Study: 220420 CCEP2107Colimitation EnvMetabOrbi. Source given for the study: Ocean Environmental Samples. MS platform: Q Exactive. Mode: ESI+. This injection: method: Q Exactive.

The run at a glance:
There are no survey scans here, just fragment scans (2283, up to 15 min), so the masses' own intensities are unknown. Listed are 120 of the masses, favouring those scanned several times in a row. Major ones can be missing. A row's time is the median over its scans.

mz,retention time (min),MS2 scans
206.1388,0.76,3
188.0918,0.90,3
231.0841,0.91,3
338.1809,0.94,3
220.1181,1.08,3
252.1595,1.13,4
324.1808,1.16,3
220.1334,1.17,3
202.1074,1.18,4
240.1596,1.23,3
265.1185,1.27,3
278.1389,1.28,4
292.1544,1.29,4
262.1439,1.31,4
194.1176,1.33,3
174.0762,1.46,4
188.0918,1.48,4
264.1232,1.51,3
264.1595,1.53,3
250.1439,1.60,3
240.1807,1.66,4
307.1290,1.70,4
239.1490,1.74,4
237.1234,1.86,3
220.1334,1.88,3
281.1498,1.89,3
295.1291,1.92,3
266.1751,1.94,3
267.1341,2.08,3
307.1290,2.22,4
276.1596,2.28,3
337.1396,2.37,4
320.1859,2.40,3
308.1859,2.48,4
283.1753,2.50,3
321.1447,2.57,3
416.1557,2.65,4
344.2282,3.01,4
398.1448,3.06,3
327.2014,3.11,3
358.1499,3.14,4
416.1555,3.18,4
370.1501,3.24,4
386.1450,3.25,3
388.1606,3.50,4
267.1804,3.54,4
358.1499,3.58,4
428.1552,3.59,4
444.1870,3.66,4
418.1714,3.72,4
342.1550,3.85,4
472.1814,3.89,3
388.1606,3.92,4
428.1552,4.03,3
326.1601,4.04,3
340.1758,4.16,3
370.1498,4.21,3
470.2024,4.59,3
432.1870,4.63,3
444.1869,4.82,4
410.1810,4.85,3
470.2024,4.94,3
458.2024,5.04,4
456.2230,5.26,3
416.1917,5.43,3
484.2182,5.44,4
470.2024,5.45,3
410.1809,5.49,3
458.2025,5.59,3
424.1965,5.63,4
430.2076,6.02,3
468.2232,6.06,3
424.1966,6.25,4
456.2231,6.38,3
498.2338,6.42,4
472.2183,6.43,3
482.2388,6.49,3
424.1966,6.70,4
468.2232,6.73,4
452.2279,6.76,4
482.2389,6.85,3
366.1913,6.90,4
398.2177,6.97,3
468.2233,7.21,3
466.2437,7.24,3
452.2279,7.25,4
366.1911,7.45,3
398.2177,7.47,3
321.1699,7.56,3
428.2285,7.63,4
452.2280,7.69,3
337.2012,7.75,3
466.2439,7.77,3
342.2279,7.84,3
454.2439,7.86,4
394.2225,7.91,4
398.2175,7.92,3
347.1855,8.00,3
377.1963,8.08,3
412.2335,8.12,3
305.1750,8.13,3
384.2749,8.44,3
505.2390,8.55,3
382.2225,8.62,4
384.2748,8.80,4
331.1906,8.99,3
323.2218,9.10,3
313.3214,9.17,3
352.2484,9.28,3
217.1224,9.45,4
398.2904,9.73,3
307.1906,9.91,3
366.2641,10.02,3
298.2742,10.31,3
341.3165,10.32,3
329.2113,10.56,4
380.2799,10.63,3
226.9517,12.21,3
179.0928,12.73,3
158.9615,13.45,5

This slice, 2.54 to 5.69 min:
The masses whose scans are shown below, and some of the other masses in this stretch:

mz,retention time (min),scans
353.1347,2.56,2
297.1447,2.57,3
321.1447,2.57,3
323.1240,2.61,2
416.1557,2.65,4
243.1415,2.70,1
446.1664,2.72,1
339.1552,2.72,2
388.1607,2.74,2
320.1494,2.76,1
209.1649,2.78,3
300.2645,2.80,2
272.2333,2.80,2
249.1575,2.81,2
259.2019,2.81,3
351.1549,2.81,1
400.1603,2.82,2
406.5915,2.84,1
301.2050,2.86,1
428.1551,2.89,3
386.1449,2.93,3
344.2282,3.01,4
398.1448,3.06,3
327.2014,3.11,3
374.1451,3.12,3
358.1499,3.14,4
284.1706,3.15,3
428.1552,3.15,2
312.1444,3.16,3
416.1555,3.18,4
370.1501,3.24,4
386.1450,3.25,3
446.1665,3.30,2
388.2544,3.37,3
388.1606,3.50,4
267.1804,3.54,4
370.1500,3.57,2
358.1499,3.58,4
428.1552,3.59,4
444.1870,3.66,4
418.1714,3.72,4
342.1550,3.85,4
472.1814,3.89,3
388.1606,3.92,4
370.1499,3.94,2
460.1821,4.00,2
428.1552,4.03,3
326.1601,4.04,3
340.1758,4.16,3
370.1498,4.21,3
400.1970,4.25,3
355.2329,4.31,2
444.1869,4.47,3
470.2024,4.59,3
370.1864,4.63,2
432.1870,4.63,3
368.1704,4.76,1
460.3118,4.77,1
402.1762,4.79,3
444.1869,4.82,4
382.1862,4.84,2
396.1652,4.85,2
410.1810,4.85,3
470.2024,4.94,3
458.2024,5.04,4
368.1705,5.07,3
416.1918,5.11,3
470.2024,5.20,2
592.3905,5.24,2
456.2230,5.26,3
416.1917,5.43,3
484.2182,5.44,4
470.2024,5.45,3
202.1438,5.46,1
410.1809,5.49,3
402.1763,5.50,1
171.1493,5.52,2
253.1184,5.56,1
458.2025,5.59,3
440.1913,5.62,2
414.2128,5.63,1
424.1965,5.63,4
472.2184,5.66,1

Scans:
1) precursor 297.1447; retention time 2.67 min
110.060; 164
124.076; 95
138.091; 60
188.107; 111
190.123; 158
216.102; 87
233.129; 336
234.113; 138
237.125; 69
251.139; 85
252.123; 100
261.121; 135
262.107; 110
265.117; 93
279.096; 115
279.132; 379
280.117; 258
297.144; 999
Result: Losses from the precursor: H2O + NH3 to 262.107, CH3NO to 252.123, CH2O2 to 251.139, CH2O2 + H2O to 233.129. The ion is C14H21N2O5+. (p = 0.99)

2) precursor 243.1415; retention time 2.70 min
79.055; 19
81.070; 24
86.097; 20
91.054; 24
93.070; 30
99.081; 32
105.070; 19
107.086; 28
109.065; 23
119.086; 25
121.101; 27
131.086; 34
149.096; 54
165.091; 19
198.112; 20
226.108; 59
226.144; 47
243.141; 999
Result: By mass alone: 121.101 C9H13+, 107.086 C8H11+, 99.081 C6H11O+, 93.070 C7H9+, 81.070 C6H9+.

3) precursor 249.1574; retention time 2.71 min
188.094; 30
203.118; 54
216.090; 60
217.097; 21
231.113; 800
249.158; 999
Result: The ion is C12H22N2NaO2+. This ion alone may not settle the call.

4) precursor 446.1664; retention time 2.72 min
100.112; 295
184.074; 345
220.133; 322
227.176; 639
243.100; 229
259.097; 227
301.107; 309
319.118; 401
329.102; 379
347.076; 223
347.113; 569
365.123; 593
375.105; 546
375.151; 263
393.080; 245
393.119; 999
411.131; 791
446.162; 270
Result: Losses from the precursor: H2O + NH3 to 411.131. By mass alone: 100.112 C6H14N+. Candidate ion formulas, none certain: C16H30N3NaO8P+, score 0.68. Top candidate: [M+Na]+ of C16H30N3O8P.

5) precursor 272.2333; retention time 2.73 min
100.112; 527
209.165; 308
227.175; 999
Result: Losses from the precursor: C2H7N to 227.175. By mass alone: 100.112 C6H14N+. Candidate ion formulas, none certain: C14H30N3O2+, score 0.88. Top candidate: [M+H]+ of C14H29N3O2.

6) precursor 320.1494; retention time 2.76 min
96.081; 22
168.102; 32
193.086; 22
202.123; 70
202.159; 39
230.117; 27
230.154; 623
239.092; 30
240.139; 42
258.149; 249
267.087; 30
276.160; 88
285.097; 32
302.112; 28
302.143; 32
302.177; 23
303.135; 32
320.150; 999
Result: Losses from the precursor: CO2 to 276.160. C17H22NO5+; most likely C17H21NO5 as [M+H]+. No structure assigned. (p = 0.88)

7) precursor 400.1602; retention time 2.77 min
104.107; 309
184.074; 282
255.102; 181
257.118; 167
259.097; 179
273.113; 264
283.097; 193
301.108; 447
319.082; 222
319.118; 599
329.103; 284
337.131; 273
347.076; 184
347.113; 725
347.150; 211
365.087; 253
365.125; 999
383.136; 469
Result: The ion is C18H26NO9+. (p = 1.00)

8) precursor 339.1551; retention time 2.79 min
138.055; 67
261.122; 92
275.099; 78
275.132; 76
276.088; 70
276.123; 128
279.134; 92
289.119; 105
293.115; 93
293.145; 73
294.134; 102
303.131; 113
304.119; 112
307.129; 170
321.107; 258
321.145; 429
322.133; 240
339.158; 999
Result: Losses from the precursor: H2O to 321.145, CH4O to 307.129, CH3NO to 294.134, C2H4O2 to 279.134. By mass alone: 138.055 C7H8NO2+.

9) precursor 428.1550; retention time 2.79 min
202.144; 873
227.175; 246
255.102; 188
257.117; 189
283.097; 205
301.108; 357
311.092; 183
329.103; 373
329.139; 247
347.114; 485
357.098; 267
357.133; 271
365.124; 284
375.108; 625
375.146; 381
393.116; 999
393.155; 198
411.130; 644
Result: Losses from the precursor: NH3 to 411.130. Assigned product ions: 411.130 C19H23O10+, 375.108 C19H19O8+, 347.114 C18H19O7+, 202.144 C10H20NO3+. The ion is C19H26NO10+. (p = 0.97)

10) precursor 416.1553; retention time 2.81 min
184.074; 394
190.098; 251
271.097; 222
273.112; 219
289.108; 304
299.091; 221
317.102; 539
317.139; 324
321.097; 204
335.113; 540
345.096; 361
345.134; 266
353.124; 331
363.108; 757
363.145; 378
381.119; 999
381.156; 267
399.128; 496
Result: Losses from the precursor: NH3 to 399.128, H2O + NH3 to 381.119. Candidate ion formulas, none certain: C18H26NO10+, score 0.73.

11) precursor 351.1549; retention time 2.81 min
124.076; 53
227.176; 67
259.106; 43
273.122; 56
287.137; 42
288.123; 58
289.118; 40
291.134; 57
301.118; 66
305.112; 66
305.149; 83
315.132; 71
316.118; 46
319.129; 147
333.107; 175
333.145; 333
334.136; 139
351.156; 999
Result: Losses from the precursor: H2O to 333.145, CH4O to 319.129, CH2O2 to 305.149, C2H6O to 305.112. Peaks explained: 333.145 C17H21N2O5+, 319.129 C16H19N2O5+. Tentative composition C17H23N2O6+. (p = 0.85)

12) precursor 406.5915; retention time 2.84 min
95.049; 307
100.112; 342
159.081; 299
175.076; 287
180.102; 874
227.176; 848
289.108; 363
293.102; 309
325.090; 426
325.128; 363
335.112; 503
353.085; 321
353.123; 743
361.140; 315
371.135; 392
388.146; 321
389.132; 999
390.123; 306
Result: By mass alone: 100.112 C6H14N+, 95.049 C6H7O+.

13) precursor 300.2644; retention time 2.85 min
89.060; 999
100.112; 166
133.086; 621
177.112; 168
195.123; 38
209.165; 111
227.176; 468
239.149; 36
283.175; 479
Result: By mass alone: 100.112 C6H14N+, 89.060 C4H9O2+. Commonly read as 89.060 (polyethylene glycol unit), though other structures fit.

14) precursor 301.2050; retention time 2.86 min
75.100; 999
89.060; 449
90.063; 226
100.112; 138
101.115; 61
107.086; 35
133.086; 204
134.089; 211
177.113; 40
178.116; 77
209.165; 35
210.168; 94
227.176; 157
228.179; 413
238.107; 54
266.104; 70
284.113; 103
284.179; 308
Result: Losses from the precursor: NH3 to 284.179. By mass alone: 100.112 C6H14N+, 89.060 C4H9O2+. Commonly read as 89.060 (polyethylene glycol unit), though other structures fit.

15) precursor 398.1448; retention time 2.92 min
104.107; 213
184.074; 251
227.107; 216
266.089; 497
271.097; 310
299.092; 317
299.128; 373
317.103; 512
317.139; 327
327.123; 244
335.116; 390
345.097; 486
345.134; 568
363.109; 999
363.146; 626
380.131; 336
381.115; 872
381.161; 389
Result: The ion is C18H24NO9+.

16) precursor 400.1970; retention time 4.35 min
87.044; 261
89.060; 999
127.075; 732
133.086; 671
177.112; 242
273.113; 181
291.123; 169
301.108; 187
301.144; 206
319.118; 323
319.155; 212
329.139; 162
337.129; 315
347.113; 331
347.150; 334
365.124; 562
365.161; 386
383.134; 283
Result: Peaks explained: 133.086 C6H13O3+, 127.075 C7H11O2+, 89.060 C4H9O2+. C19H30NO8+; most likely C19H26O8 as [M+NH4]+. No structure assigned. (p = 1.00)

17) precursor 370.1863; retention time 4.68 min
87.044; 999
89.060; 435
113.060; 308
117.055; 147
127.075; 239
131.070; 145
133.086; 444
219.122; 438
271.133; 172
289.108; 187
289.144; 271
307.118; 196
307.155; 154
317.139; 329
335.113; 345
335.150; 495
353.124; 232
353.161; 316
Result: Peaks explained: 335.150 C18H23O6+, 87.044 C4H7O2+. C18H28NO7+; most likely C18H24O7 as [M+NH4]+. No structure assigned. (p = 0.99)

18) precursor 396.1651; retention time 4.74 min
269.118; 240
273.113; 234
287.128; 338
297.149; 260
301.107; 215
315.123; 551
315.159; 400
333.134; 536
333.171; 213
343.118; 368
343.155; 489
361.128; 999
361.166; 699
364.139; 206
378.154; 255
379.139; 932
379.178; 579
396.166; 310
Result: Fragments: 379.139 C19H23O8+, 361.128 C19H21O7+, 315.123 C18H19O5+. The ion is C19H26NO8+. (p = 0.99)

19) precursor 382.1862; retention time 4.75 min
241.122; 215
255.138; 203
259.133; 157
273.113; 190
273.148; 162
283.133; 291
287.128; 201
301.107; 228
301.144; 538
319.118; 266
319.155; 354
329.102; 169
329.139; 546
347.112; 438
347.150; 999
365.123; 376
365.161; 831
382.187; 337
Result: Fragment formulas: 365.161 C19H25O7+, 347.150 C19H23O6+, 329.139 C19H21O5+, 301.144 C18H21O4+. The ion is C19H28NO7+. (p = 1.00)

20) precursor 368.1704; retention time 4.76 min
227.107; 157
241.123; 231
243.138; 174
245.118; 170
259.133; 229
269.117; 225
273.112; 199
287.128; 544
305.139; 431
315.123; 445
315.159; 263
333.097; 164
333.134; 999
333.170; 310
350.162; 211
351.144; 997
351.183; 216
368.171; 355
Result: The ion is C18H26NO7+. (p = 1.00)

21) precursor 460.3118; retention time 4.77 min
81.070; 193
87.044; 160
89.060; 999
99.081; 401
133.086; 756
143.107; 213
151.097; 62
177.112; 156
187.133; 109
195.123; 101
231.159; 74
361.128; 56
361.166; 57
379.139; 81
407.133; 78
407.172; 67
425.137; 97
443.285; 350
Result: C20H46NO10+; most likely C20H42O10 as [M+NH4]+. No structure assigned. (p = 0.99)

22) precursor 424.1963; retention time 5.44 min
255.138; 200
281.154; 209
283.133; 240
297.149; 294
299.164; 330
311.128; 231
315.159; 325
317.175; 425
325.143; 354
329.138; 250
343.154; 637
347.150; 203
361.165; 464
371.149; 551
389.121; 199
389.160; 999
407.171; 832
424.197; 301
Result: C21H30NO8+; most likely C21H26O8 as [M+NH4]+. No structure assigned. (p = 0.94)

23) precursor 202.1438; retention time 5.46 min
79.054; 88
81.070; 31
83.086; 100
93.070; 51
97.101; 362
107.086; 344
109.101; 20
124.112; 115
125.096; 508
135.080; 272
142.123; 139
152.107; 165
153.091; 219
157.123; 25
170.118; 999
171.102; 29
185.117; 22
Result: Assigned product ions: 170.118 C9H16NO2+, 125.096 C8H13O+, 97.101 C7H13+. C10H20NO3+; most likely C10H19NO3 as [M+H]+. No structure assigned. (p = 0.99). Likely class: Fatty Acyls.
Ranked candidates for C10H19NO3 [M+H]+:
  0.42 methyl 9-amino-9-oxononanoate, COC(=O)CCCCCCCC(N)=O
  0.03 10-amino-10-oxodecanoic acid, NC(=O)CCCCCCCCC(=O)O
  0.03 8-amino-3,6-dimethyl-8-oxooctanoic acid, CC(CCC(C)CC(=O)O)CC(N)=O
  0.52 something else

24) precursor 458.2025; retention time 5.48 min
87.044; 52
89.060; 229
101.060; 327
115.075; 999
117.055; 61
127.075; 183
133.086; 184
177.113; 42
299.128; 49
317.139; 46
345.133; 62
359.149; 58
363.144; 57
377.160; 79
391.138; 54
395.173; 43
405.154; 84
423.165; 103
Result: C21H32NO10+; most likely C21H28O10 as [M+NH4]+. No structure assigned. (p = 0.97)

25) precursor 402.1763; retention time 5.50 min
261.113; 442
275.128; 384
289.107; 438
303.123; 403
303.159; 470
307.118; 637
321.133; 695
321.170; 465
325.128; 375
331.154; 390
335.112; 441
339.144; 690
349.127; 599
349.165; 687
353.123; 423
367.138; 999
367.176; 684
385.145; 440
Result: Assigned product ions: 367.138 C18H23O8+, 339.144 C17H23O7+, 321.133 C17H21O6+, 307.118 C16H19O6+. C18H28NO9+; most likely C18H24O9 as [M+NH4]+. No structure assigned. (p = 0.99)

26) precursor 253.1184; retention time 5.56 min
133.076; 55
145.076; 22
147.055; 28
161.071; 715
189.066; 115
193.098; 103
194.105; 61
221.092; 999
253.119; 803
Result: C12H17N2O4+; most likely C12H16N2O4 as [M+H]+. No structure assigned. (p = 0.97).
Ranked candidates for C12H16N2O4 [M+H]+:
  0.11 methyl 3-[5-(3-methoxy-3-oxopropyl)pyrazin-2-yl]propanoate, COC(=O)CCc1cnc(CCC(=O)OC)cn1
  0.89 something else

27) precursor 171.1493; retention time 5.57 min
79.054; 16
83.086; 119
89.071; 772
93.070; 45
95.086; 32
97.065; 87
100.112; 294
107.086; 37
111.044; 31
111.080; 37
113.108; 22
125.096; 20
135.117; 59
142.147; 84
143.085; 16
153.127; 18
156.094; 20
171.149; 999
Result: C9H19N2O+; most likely C9H18N2O as [M+H]+. No structure assigned. (p = 0.96)

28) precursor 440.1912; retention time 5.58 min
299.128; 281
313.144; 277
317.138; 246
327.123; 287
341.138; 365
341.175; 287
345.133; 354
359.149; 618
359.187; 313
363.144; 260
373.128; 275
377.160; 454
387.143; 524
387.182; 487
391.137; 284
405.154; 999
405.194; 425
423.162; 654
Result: C21H30NO9+; most likely C21H26O9 as [M+NH4]+. No structure assigned. (p = 0.98)

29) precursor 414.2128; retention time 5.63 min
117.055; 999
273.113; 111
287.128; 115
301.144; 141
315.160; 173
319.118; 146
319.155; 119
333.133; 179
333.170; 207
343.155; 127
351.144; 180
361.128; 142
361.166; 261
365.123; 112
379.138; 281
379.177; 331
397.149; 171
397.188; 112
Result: C20H32NO8+; most likely C20H28O8 as [M+NH4]+. No structure assigned. (p = 0.98)

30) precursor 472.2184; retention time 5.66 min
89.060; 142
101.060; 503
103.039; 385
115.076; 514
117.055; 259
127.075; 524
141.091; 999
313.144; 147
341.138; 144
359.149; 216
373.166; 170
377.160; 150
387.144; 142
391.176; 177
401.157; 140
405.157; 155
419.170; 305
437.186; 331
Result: C22H34NO10+; most likely C22H30O10 as [M+NH4]+. No structure assigned. (p = 0.90)

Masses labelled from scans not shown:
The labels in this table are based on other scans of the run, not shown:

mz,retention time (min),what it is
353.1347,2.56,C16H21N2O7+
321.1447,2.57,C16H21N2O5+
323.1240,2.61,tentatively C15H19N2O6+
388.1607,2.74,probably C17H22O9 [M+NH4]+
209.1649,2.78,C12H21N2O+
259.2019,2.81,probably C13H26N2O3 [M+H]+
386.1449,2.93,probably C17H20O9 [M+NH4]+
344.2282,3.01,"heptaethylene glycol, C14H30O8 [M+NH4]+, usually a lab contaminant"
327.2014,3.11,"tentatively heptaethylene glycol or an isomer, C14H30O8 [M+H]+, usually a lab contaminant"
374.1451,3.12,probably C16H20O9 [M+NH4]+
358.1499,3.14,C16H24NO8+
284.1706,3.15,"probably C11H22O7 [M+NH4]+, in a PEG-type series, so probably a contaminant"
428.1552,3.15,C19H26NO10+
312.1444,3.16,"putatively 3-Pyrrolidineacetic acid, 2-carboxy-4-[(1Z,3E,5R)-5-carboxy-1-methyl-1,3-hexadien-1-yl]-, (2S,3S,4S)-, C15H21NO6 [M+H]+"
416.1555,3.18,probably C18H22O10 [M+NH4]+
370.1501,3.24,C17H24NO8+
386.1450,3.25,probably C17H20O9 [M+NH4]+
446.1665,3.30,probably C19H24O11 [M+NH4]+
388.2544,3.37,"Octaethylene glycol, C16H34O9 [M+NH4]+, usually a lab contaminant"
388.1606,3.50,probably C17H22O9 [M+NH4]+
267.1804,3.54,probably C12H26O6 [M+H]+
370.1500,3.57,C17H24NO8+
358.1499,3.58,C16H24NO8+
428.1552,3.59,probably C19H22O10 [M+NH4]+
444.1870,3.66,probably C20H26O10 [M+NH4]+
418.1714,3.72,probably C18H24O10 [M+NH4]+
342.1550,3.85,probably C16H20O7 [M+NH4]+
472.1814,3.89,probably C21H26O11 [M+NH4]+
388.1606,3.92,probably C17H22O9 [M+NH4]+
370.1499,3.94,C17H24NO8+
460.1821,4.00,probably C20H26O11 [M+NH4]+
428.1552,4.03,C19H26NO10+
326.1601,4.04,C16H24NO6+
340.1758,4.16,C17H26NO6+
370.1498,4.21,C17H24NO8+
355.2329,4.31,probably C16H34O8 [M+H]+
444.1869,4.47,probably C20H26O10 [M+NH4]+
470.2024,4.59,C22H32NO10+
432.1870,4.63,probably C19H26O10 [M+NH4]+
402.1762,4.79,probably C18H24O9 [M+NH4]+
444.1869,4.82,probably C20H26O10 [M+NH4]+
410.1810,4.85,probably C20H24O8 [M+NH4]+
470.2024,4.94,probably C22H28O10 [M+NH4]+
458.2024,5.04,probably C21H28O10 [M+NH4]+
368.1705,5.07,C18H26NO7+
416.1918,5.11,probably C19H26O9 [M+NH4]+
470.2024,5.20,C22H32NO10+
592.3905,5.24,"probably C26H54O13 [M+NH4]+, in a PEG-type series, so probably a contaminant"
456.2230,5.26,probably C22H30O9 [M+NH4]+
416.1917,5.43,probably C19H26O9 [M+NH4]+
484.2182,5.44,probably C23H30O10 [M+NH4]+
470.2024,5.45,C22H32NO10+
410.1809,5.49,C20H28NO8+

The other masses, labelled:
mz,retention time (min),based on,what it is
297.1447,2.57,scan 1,C14H21N2O5+
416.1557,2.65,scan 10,unknown
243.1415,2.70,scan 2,unknown
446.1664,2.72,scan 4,unknown
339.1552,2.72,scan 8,unknown
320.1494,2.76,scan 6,probably C17H21NO5 [M+H]+
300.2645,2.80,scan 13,unknown
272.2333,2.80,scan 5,unknown
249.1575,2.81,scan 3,probably C12H22N2NaO2+
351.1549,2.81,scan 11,tentatively C17H23N2O6+
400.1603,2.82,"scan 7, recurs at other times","C18H26NO9+ (perhaps background, or a peak's tail)"
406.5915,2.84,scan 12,unknown
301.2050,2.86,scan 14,unknown
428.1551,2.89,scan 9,C19H26NO10+
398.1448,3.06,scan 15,probably C18H24NO9+
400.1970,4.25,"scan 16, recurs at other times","probably C19H26O8 [M+NH4]+ (perhaps background, or a peak's tail)"
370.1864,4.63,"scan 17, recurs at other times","probably C18H24O7 [M+NH4]+ (perhaps background, or a peak's tail)"
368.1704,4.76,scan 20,C18H26NO7+
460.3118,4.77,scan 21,"probably C20H42O10 [M+NH4]+, in a PEG-type series, so probably a contaminant"
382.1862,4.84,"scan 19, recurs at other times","C19H28NO7+ (perhaps background, or a peak's tail)"
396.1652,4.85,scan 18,C19H26NO8+
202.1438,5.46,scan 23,probably C10H19NO3 [M+H]+
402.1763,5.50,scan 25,probably C18H24O9 [M+NH4]+
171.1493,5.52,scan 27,probably C9H18N2O [M+H]+
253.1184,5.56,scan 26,probably C12H16N2O4 [M+H]+
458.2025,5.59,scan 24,probably C21H28O10 [M+NH4]+
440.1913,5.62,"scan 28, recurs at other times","probably C21H26O9 [M+NH4]+ (perhaps background, or a peak's tail)"
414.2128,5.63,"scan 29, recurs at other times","probably C20H28O8 [M+NH4]+ (perhaps background, or a peak's tail)"
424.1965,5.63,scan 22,probably C21H26O8 [M+NH4]+
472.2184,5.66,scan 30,probably C22H30O10 [M+NH4]+